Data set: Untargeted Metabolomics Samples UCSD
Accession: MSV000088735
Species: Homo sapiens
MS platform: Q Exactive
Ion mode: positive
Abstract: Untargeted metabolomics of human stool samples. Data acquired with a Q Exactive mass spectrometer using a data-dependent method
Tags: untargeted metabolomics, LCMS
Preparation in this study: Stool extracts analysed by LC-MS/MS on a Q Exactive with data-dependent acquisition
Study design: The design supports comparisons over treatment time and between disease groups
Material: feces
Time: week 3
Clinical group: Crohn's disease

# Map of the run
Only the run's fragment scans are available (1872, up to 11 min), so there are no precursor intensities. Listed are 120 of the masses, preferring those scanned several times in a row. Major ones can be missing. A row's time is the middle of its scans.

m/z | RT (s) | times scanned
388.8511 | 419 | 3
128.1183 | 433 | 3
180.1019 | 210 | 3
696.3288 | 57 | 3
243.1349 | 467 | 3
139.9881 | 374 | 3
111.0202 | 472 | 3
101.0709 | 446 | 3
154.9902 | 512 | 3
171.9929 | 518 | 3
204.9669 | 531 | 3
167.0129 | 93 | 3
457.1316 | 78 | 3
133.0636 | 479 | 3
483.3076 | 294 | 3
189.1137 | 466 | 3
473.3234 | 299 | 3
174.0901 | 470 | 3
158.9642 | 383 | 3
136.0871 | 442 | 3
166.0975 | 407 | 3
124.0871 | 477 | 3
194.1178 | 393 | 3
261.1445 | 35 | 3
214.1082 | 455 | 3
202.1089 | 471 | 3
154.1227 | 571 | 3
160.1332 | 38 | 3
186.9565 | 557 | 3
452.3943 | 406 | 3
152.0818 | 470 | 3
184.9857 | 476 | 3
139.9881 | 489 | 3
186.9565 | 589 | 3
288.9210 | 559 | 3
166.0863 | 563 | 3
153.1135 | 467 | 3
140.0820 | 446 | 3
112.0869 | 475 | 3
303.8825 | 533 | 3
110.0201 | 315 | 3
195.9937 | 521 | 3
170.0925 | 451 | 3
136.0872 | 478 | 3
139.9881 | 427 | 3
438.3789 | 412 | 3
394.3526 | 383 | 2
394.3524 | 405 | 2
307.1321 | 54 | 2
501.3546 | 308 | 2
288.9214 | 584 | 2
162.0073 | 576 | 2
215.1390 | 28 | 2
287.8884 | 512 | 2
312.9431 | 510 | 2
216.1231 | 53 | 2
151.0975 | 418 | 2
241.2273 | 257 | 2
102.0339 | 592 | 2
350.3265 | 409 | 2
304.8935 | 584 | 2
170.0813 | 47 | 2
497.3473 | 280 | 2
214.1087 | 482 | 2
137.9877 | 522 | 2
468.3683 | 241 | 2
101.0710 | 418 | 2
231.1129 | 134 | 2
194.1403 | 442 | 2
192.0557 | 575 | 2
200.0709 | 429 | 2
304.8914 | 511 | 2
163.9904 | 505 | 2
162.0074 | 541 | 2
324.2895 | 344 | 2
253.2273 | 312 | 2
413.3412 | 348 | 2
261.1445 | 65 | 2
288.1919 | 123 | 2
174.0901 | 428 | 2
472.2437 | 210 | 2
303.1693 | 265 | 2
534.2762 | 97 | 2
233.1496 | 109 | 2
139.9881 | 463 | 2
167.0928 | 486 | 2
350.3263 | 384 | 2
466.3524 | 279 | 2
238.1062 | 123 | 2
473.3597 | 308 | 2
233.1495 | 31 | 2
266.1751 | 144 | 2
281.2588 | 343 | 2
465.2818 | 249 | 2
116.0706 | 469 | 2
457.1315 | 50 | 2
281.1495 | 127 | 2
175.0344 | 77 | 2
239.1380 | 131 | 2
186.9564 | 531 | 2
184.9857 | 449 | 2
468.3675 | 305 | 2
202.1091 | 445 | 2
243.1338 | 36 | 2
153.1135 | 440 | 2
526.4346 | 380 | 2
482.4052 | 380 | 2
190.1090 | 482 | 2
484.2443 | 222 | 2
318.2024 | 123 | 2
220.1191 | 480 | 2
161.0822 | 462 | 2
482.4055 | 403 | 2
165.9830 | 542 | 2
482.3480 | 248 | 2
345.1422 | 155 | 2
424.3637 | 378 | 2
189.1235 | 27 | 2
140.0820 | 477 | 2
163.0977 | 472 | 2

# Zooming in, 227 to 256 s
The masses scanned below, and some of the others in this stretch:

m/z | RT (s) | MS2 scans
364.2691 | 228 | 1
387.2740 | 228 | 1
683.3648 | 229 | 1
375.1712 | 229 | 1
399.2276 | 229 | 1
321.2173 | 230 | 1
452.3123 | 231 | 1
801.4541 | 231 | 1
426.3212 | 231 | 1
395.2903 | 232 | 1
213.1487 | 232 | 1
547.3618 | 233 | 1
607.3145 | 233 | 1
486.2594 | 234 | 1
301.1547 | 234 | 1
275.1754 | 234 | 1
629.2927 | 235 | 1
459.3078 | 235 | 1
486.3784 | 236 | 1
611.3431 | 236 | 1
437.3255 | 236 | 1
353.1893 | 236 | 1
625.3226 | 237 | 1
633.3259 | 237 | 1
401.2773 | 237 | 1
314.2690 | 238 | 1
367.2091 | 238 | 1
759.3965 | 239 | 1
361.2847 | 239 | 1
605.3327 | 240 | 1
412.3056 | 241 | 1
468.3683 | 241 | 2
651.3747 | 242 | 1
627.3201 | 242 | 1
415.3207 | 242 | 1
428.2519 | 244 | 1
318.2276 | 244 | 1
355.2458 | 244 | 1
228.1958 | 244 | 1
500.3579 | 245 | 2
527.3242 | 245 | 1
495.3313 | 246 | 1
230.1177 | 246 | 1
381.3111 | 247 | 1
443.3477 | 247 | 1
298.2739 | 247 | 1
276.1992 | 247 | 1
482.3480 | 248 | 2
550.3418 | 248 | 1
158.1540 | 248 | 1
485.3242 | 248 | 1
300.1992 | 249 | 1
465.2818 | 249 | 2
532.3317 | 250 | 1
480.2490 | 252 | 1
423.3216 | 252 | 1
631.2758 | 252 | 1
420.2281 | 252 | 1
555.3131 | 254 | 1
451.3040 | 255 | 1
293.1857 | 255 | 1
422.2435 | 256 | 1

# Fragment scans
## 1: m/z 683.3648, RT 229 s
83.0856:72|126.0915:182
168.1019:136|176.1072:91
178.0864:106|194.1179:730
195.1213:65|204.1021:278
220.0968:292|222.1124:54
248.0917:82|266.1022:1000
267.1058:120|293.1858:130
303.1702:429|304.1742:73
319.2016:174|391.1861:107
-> Candidate ion formulas, none certain: C36H51N4O9+, score 0.12. Small ions: 126.0915 C7H12NO+, 83.0856 C6H11+.

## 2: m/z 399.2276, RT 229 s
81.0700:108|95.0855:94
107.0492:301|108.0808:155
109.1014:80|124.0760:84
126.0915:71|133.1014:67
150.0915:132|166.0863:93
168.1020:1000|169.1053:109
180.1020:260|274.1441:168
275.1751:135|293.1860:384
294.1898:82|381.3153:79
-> Likely formula C23H30N2O4 ([M+H]+, ion C23H31N2O4+). Confidence 0.81.
Assigned peaks:
293.1860: C16H25N2O3+
275.1751: C16H23N2O2+
274.1441: C16H20NO3+
180.1020: C10H14NO2+
168.1020: C9H14NO2+
166.0863: C9H12NO2+
150.0915: C9H12NO+
133.1014: C10H13+
126.0915: C7H12NO+
124.0760: C7H10NO+
109.1014: C8H13+
108.0808: C7H10N+
107.0492: C7H7O+
95.0855: C7H11+
81.0700: C6H9+

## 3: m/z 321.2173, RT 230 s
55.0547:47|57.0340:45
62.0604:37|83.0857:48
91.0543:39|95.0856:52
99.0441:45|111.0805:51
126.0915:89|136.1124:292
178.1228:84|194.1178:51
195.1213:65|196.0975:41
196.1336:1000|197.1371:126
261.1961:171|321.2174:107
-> Tentative composition C18H29N2O3+. A better scan would help confirm this. Confidence 0.79.
Assigned peaks:
321.2174: C18H29N2O3+ precursor
261.1961: C16H25N2O+ loss of C2H4O2
196.1336: C11H18NO2+
196.0975: C10H14NO3+
194.1178: C11H16NO2+
178.1228: C11H16NO+
136.1124: C9H14N+
126.0915: C7H12NO+
111.0805: C7H11O+
99.0441: C5H7O2+
95.0856: C7H11+
83.0857: C6H11+
57.0340: C3H5O+
55.0547: C4H7+

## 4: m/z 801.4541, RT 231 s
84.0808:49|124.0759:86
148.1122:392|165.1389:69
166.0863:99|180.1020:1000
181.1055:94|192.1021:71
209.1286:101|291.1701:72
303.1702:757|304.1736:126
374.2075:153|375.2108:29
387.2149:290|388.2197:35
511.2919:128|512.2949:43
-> Small ions: 165.1389 C10H17N2+, 148.1122 C10H14N+, 124.0759 C7H10NO+.

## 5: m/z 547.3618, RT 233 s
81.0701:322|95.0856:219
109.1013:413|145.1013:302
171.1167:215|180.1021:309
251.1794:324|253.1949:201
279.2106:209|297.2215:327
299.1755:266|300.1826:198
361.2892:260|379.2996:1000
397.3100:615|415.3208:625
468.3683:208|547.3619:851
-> Precursor loses C5H8O4 to 415.3208. Small ions: 171.1167 C13H15+, 145.1013 C11H13+, 109.1013 C8H13+, 95.0856 C7H11+, 81.0701 C6H9+.

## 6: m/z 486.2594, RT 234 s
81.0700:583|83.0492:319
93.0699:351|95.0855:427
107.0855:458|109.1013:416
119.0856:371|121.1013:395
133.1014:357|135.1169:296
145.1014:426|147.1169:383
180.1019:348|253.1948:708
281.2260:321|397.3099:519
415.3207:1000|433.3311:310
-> Small ions: 147.1169 C11H15+, 145.1014 C11H13+, 135.1169 C10H15+, 133.1014 C10H13+, 121.1013 C9H13+, 119.0856 C9H11+, 109.1013 C8H13+, 107.0855 C8H11+, 95.0855 C7H11+, 93.0699 C7H9+, 83.0492 C5H7O+, 81.0700 C6H9+.

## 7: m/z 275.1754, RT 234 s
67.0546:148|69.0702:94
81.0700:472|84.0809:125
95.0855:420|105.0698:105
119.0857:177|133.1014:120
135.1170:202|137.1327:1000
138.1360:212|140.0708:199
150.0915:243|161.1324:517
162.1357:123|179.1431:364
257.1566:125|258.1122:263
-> Tentative composition C16H23N2O2+. Confidence 0.53.
Assigned peaks:
179.1431: C12H19O+ loss of C4H4N2O
161.1324: C12H17+
150.0915: C9H12NO+
140.0708: C7H10NO2+
137.1327: C10H17+
135.1170: C10H15+
133.1014: C10H13+
119.0857: C9H11+
105.0698: C8H9+
95.0855: C7H11+
84.0809: C5H10N+
81.0700: C6H9+
69.0702: C5H9+
67.0546: C5H7+

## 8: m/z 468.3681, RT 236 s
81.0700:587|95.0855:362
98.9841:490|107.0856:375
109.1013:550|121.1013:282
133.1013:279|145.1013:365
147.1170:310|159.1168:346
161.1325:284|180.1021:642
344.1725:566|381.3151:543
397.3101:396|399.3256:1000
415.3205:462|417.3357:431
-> Tentative composition C27H50NO5+. Confidence 0.76.
Assigned peaks:
415.3205: C27H43O3+ loss of 2 H2O + NH3
397.3101: C27H41O2+
180.1021: C10H14NO2+
161.1325: C12H17+
159.1168: C12H15+
147.1170: C11H15+
145.1013: C11H13+
133.1013: C10H13+
121.1013: C9H13+
109.1013: C8H13+
107.0856: C8H11+
95.0855: C7H11+
81.0700: C6H9+

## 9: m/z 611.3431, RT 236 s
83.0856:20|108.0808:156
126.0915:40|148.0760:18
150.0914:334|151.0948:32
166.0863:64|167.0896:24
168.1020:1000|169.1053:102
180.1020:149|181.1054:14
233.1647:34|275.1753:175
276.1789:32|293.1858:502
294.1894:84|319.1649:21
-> Tentative composition C33H47N4O7+. Confidence 0.85. Class: Tetrapyrroles and derivatives.
Assigned peaks:
293.1858: C16H25N2O3+
275.1753: C16H23N2O2+
180.1020: C10H14NO2+
168.1020: C9H14NO2+
166.0863: C9H12NO2+
150.0914: C9H12NO+
126.0915: C7H12NO+
108.0808: C7H10N+

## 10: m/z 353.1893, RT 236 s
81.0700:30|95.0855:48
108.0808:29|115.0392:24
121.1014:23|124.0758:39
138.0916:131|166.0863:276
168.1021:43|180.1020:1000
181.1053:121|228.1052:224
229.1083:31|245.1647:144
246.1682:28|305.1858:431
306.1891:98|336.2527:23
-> Candidate ion formulas, none certain: C18H29N2O3S+, score 0.58. If right, neutral C18H28N2O3S, [M+H]+. If C18H29N2O3S+: fragment formulas: 305.1858 C17H25N2O3+, 245.1647 C15H21N2O+, 228.1052 C11H18NO2S+, 180.1020 C10H14NO2+, 168.1021 C9H14NO2+, 166.0863 C9H12NO2+, 138.0916 C8H12NO+, 95.0855 C7H11+. Precursor loses CH4S to 305.1858.

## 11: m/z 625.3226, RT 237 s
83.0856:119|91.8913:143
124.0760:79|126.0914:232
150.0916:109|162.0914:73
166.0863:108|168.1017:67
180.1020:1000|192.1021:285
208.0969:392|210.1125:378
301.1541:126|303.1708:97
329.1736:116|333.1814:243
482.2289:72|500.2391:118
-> Tentative composition C33H45N4O8+. Another ion of the same compound would help confirm this. Confidence 0.58.
Assigned peaks:
500.2391: C26H34N3O7+
482.2289: C26H32N3O6+
333.1814: C18H25N2O4+
329.1736: C18H23N3O3+•
303.1708: C17H23N2O3+
301.1541: C17H21N2O3+
210.1125: C11H16NO3+
208.0969: C11H14NO3+
192.1021: C11H14NO2+
180.1020: C10H14NO2+
168.1017: C9H14NO2+
166.0863: C9H12NO2+
162.0914: C10H12NO+
150.0916: C9H12NO+
126.0914: C7H12NO+
124.0760: C7H10NO+
83.0856: C6H11+

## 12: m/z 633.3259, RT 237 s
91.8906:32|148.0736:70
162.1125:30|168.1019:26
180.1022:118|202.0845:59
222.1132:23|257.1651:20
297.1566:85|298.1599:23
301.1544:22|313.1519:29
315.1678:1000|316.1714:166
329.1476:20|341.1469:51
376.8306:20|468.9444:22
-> Likely formula C33H46N4O7 ([M+Na]+, ion C33H46N4NaO7+). Another ion of the same compound would help confirm this. Confidence 0.79.
Assigned peaks:
315.1678: C16H24N2NaO3+
202.0845: C10H13NNaO2+
180.1022: C10H14NO2+
148.0736: C7H11NNaO+

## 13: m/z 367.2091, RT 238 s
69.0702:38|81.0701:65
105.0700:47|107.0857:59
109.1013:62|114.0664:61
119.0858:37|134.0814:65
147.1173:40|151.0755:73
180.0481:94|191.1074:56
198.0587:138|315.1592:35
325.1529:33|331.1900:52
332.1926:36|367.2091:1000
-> Tentative composition C18H32NaO6+. Another ion of the same compound would help confirm this. Confidence 0.61.
Assigned peaks:
367.2091: C18H32NaO6+ precursor
191.1074: C12H15O2+
151.0755: C9H11O2+
147.1173: C11H15+
119.0858: C9H11+
109.1013: C8H13+
107.0857: C8H11+
105.0700: C8H9+
81.0701: C6H9+
69.0702: C5H9+

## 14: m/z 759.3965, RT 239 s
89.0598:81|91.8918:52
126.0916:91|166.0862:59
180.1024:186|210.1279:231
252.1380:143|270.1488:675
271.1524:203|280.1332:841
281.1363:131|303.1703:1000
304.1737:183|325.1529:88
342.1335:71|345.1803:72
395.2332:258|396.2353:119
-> Small ions: 126.0916 C7H12NO+, 89.0598 C4H9O2+.

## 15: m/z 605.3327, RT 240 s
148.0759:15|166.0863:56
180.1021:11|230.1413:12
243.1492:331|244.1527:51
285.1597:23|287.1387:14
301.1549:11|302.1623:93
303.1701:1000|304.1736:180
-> Tentative composition C34H45N4O6+. Another ion of the same compound would help confirm this. Confidence 0.67.
Assigned peaks:
303.1701: C17H23N2O3+
243.1492: C15H19N2O+
166.0863: C9H12NO2+

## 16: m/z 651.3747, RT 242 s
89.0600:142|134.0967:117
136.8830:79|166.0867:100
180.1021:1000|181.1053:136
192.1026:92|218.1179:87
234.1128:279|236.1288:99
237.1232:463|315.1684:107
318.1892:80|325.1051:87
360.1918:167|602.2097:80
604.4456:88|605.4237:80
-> Small ions: 166.0867 C9H12NO2+, 134.0967 C9H12N+, 89.0600 C4H9O2+.

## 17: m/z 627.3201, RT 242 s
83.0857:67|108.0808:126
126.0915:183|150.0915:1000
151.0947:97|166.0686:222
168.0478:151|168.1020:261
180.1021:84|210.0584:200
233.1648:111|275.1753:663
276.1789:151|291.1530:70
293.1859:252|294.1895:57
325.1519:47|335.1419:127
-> Tentative composition C33H47N4O6S+. Confidence 0.81.
Assigned peaks:
293.1859: C16H25N2O3+
291.1530: C16H23N2OS+
275.1753: C16H23N2O2+
233.1648: C14H21N2O+
210.0584: C10H12NO2S+
180.1021: C10H14NO2+
168.1020: C9H14NO2+
168.0478: C8H10NOS+
166.0686: C9H12NS+
150.0915: C9H12NO+
126.0915: C7H12NO+
108.0808: C7H10N+
83.0857: C6H11+

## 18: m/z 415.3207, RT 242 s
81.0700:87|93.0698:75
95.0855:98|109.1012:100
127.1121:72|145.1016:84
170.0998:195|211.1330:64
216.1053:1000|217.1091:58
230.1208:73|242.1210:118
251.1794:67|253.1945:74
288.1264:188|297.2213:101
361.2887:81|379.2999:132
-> The ion is C27H43O3+. Some main peaks are unassigned, so the spectrum may be mixed.

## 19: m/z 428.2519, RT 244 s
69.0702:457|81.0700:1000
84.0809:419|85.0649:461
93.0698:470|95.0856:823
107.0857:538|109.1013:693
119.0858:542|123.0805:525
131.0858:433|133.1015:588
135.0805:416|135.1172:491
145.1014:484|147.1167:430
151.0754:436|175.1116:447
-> Candidate ion formulas, none certain: C22H35N3NaO4+, score 0.10. Small ions: 147.1167 C11H15+, 145.1014 C11H13+, 135.1172 C10H15+, 135.0805 C9H11O+, 133.1015 C10H13+, 131.0858 C10H11+, 123.0805 C8H11O+, 119.0858 C9H11+, 109.1013 C8H13+, 107.0857 C8H11+, 95.0856 C7H11+, 93.0698 C7H9+, 85.0649 C5H9O+, 84.0809 C5H10N+, 81.0700 C6H9+, 69.0702 C5H9+. Often a marker: 84.0809 (lysine or pipecolate immonium); isomers are possible.

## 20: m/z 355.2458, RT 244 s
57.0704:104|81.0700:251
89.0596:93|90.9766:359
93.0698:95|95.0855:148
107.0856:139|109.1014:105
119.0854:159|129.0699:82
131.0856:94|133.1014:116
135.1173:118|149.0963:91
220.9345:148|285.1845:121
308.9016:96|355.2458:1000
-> Small ions: 149.0963 C10H13O+, 135.1173 C10H15+, 133.1014 C10H13+, 131.0856 C10H11+, 129.0699 C10H9+, 119.0854 C9H11+, 109.1014 C8H13+, 107.0856 C8H11+, 95.0855 C7H11+, 93.0698 C7H9+, 89.0596 C4H9O2+, 81.0700 C6H9+, 57.0704 C4H9+. Often a marker: 89.0596 (polyethylene glycol unit); isomers are possible.

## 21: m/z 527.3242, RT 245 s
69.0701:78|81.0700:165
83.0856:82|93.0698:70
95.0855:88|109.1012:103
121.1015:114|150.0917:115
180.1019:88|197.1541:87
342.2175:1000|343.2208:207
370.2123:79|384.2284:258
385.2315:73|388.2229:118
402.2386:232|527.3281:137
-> Small ions: 150.0917 C9H12NO+, 121.1015 C9H13+, 109.1012 C8H13+, 95.0855 C7H11+, 93.0698 C7H9+, 83.0856 C6H11+, 81.0700 C6H9+, 69.0701 C5H9+.

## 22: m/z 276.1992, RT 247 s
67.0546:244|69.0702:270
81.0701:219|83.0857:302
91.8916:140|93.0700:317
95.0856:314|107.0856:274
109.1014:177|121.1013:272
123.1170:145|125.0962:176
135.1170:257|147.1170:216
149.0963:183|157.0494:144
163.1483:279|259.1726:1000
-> Tentative composition C14H30NO2S+. Confidence 0.59.
Assigned peaks:
259.1726: C14H27O2S+ loss of NH3
163.1483: C12H19+
149.0963: C10H13O+
147.1170: C11H15+
135.1170: C10H15+
125.0962: C8H13O+
123.1170: C9H15+
121.1013: C9H13+
109.1014: C8H13+
107.0856: C8H11+
95.0856: C7H11+
93.0700: C7H9+
83.0857: C6H11+
81.0701: C6H9+
69.0702: C5H9+
67.0546: C5H7+

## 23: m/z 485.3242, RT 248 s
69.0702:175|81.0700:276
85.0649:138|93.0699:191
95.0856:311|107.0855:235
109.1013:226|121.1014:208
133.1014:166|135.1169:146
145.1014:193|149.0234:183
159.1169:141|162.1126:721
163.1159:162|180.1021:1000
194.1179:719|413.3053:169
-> Small ions: 162.1126 C7H16NO3+, 159.1169 C12H15+, 145.1014 C11H13+, 135.1169 C10H15+, 133.1014 C10H13+, 121.1014 C9H13+, 109.1013 C8H13+, 107.0855 C8H11+, 95.0856 C7H11+, 93.0699 C7H9+, 85.0649 C5H9O+, 81.0700 C6H9+, 69.0702 C5H9+.

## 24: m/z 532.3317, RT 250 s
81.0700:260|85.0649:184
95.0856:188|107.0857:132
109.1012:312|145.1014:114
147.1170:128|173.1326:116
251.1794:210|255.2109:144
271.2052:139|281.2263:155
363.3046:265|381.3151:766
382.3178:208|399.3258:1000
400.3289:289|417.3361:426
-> Tentative composition C27H50NO7S+. Another ion of the same compound would help confirm this.

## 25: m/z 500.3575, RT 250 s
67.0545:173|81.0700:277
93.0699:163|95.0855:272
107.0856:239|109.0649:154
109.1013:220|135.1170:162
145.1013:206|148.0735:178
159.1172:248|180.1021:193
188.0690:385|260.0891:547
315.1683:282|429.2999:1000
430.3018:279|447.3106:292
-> Tentative composition C27H50NO7+. Confidence 0.51.
Assigned peaks:
447.3106: C27H43O5+ loss of 2 H2O + NH3
429.2999: C27H41O4+
315.1683: C15H25NO6+•
260.0891: C11H16O7+•
180.1021: C10H14NO2+
159.1172: C12H15+
145.1013: C11H13+
135.1170: C10H15+
109.1013: C8H13+
109.0649: C7H9O+
107.0856: C8H11+
95.0855: C7H11+
93.0699: C7H9+
81.0700: C6H9+
67.0545: C5H7+

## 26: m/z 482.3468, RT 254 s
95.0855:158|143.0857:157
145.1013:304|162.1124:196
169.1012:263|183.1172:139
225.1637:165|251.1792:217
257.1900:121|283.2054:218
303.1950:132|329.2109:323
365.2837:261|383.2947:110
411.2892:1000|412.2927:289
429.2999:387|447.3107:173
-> Likely formula C27H44O6 ([M+NH4]+, ion C27H48NO6+). Confidence 0.95. Class: Steroids and steroid derivatives.
Assigned peaks:
447.3107: C27H43O5+ loss of H2O + NH3
429.2999: C27H41O4+ loss of 2 H2O + NH3
411.2892: C27H39O3+
383.2947: C26H39O2+
365.2837: C26H37O+
257.1900: C18H25O+
251.1792: C19H23+
225.1637: C17H21+
183.1172: C14H15+
169.1012: C13H13+
162.1124: C7H16NO3+
145.1013: C11H13+
143.0857: C11H11+
95.0855: C7H11+
Possible structures for C27H44O6 [M+NH4]+ (probability):
Ecdysone, CC(C(O)CCC(C)(C)O)C1CCC2(O)C3=CC(=O)C4CC(O)C(O)CC4(C)C3CCC12C, p=15%
Ponasterone A, CC(C)CCC(O)C(C)(O)C1CCC2(O)C3=CC(=O)C4CC(O)C(O)CC4(C)C3CCC12C, p=8%
CC(=CCCC(C)C1CCC2C3C(O)CC4CC(O)CC(O)C4(C)C3CC(O)C12C)C(=O)O, p=3%
not listed, p=74%

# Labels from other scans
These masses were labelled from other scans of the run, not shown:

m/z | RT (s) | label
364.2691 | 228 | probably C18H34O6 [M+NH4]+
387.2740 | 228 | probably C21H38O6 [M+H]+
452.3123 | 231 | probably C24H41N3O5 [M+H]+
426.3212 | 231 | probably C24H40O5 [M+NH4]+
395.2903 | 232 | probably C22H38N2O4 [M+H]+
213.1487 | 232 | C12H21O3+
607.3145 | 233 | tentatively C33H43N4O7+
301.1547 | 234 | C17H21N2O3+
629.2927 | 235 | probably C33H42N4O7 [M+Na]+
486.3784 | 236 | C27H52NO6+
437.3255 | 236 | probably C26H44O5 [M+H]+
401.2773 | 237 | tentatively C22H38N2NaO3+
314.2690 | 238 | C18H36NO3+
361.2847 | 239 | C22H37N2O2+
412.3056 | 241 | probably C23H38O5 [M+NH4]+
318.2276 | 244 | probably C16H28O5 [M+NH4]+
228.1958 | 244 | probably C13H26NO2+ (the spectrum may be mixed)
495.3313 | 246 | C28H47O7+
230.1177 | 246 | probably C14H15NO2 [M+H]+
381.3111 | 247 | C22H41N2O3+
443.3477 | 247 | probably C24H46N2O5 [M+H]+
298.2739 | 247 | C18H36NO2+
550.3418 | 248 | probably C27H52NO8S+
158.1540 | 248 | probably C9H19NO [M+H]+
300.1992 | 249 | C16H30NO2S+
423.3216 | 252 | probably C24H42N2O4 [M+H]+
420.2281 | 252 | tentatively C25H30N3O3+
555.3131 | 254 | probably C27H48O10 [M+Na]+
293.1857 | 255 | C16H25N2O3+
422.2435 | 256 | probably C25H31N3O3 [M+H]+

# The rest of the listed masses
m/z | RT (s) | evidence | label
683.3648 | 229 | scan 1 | unknown
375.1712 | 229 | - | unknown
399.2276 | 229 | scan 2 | probably C23H30N2O4 [M+H]+
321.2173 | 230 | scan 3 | tentatively C18H29N2O3+
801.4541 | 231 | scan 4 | unknown
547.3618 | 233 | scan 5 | unknown
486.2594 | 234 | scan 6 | unknown
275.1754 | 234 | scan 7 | tentatively C16H23N2O2+
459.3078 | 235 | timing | probably [M+Na]+ of the molecule that gives 437.3255 (C26H44O5)
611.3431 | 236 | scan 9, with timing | probably [M+H]+ of the molecule that gives 633.3259 (C33H46N4O7)
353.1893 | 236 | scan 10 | unknown
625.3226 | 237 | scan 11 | tentatively C33H45N4O8+
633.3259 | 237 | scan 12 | probably C33H46N4O7 [M+Na]+
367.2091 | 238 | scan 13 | tentatively C18H32NaO6+
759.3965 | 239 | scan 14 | unknown
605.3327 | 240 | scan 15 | tentatively C34H45N4O6+
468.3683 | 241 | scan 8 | tentatively C27H50NO5+
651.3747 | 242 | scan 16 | unknown
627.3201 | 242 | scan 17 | tentatively C33H47N4O6S+
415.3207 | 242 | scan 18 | probably C27H43O3+ (the spectrum may be mixed)
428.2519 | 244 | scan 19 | unknown
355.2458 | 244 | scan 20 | unknown
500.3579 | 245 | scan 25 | tentatively C27H50NO7+
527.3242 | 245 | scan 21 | unknown
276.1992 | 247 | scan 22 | tentatively C14H30NO2S+
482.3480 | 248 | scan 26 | probably C27H44O6 [M+NH4]+
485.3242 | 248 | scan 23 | unknown
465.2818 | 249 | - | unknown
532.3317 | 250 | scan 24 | tentatively C27H50NO7S+
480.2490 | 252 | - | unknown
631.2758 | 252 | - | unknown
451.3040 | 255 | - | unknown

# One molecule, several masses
- At 236 s, 2 masses probably come from one molecule, C26H44O5: 437.3255 [M+H]+ and 459.3078 [M+Na]+.
- At 237 s, 2 masses probably come from one molecule, C33H46N4O7: 633.3259 [M+Na]+ and 611.3431 [M+H]+.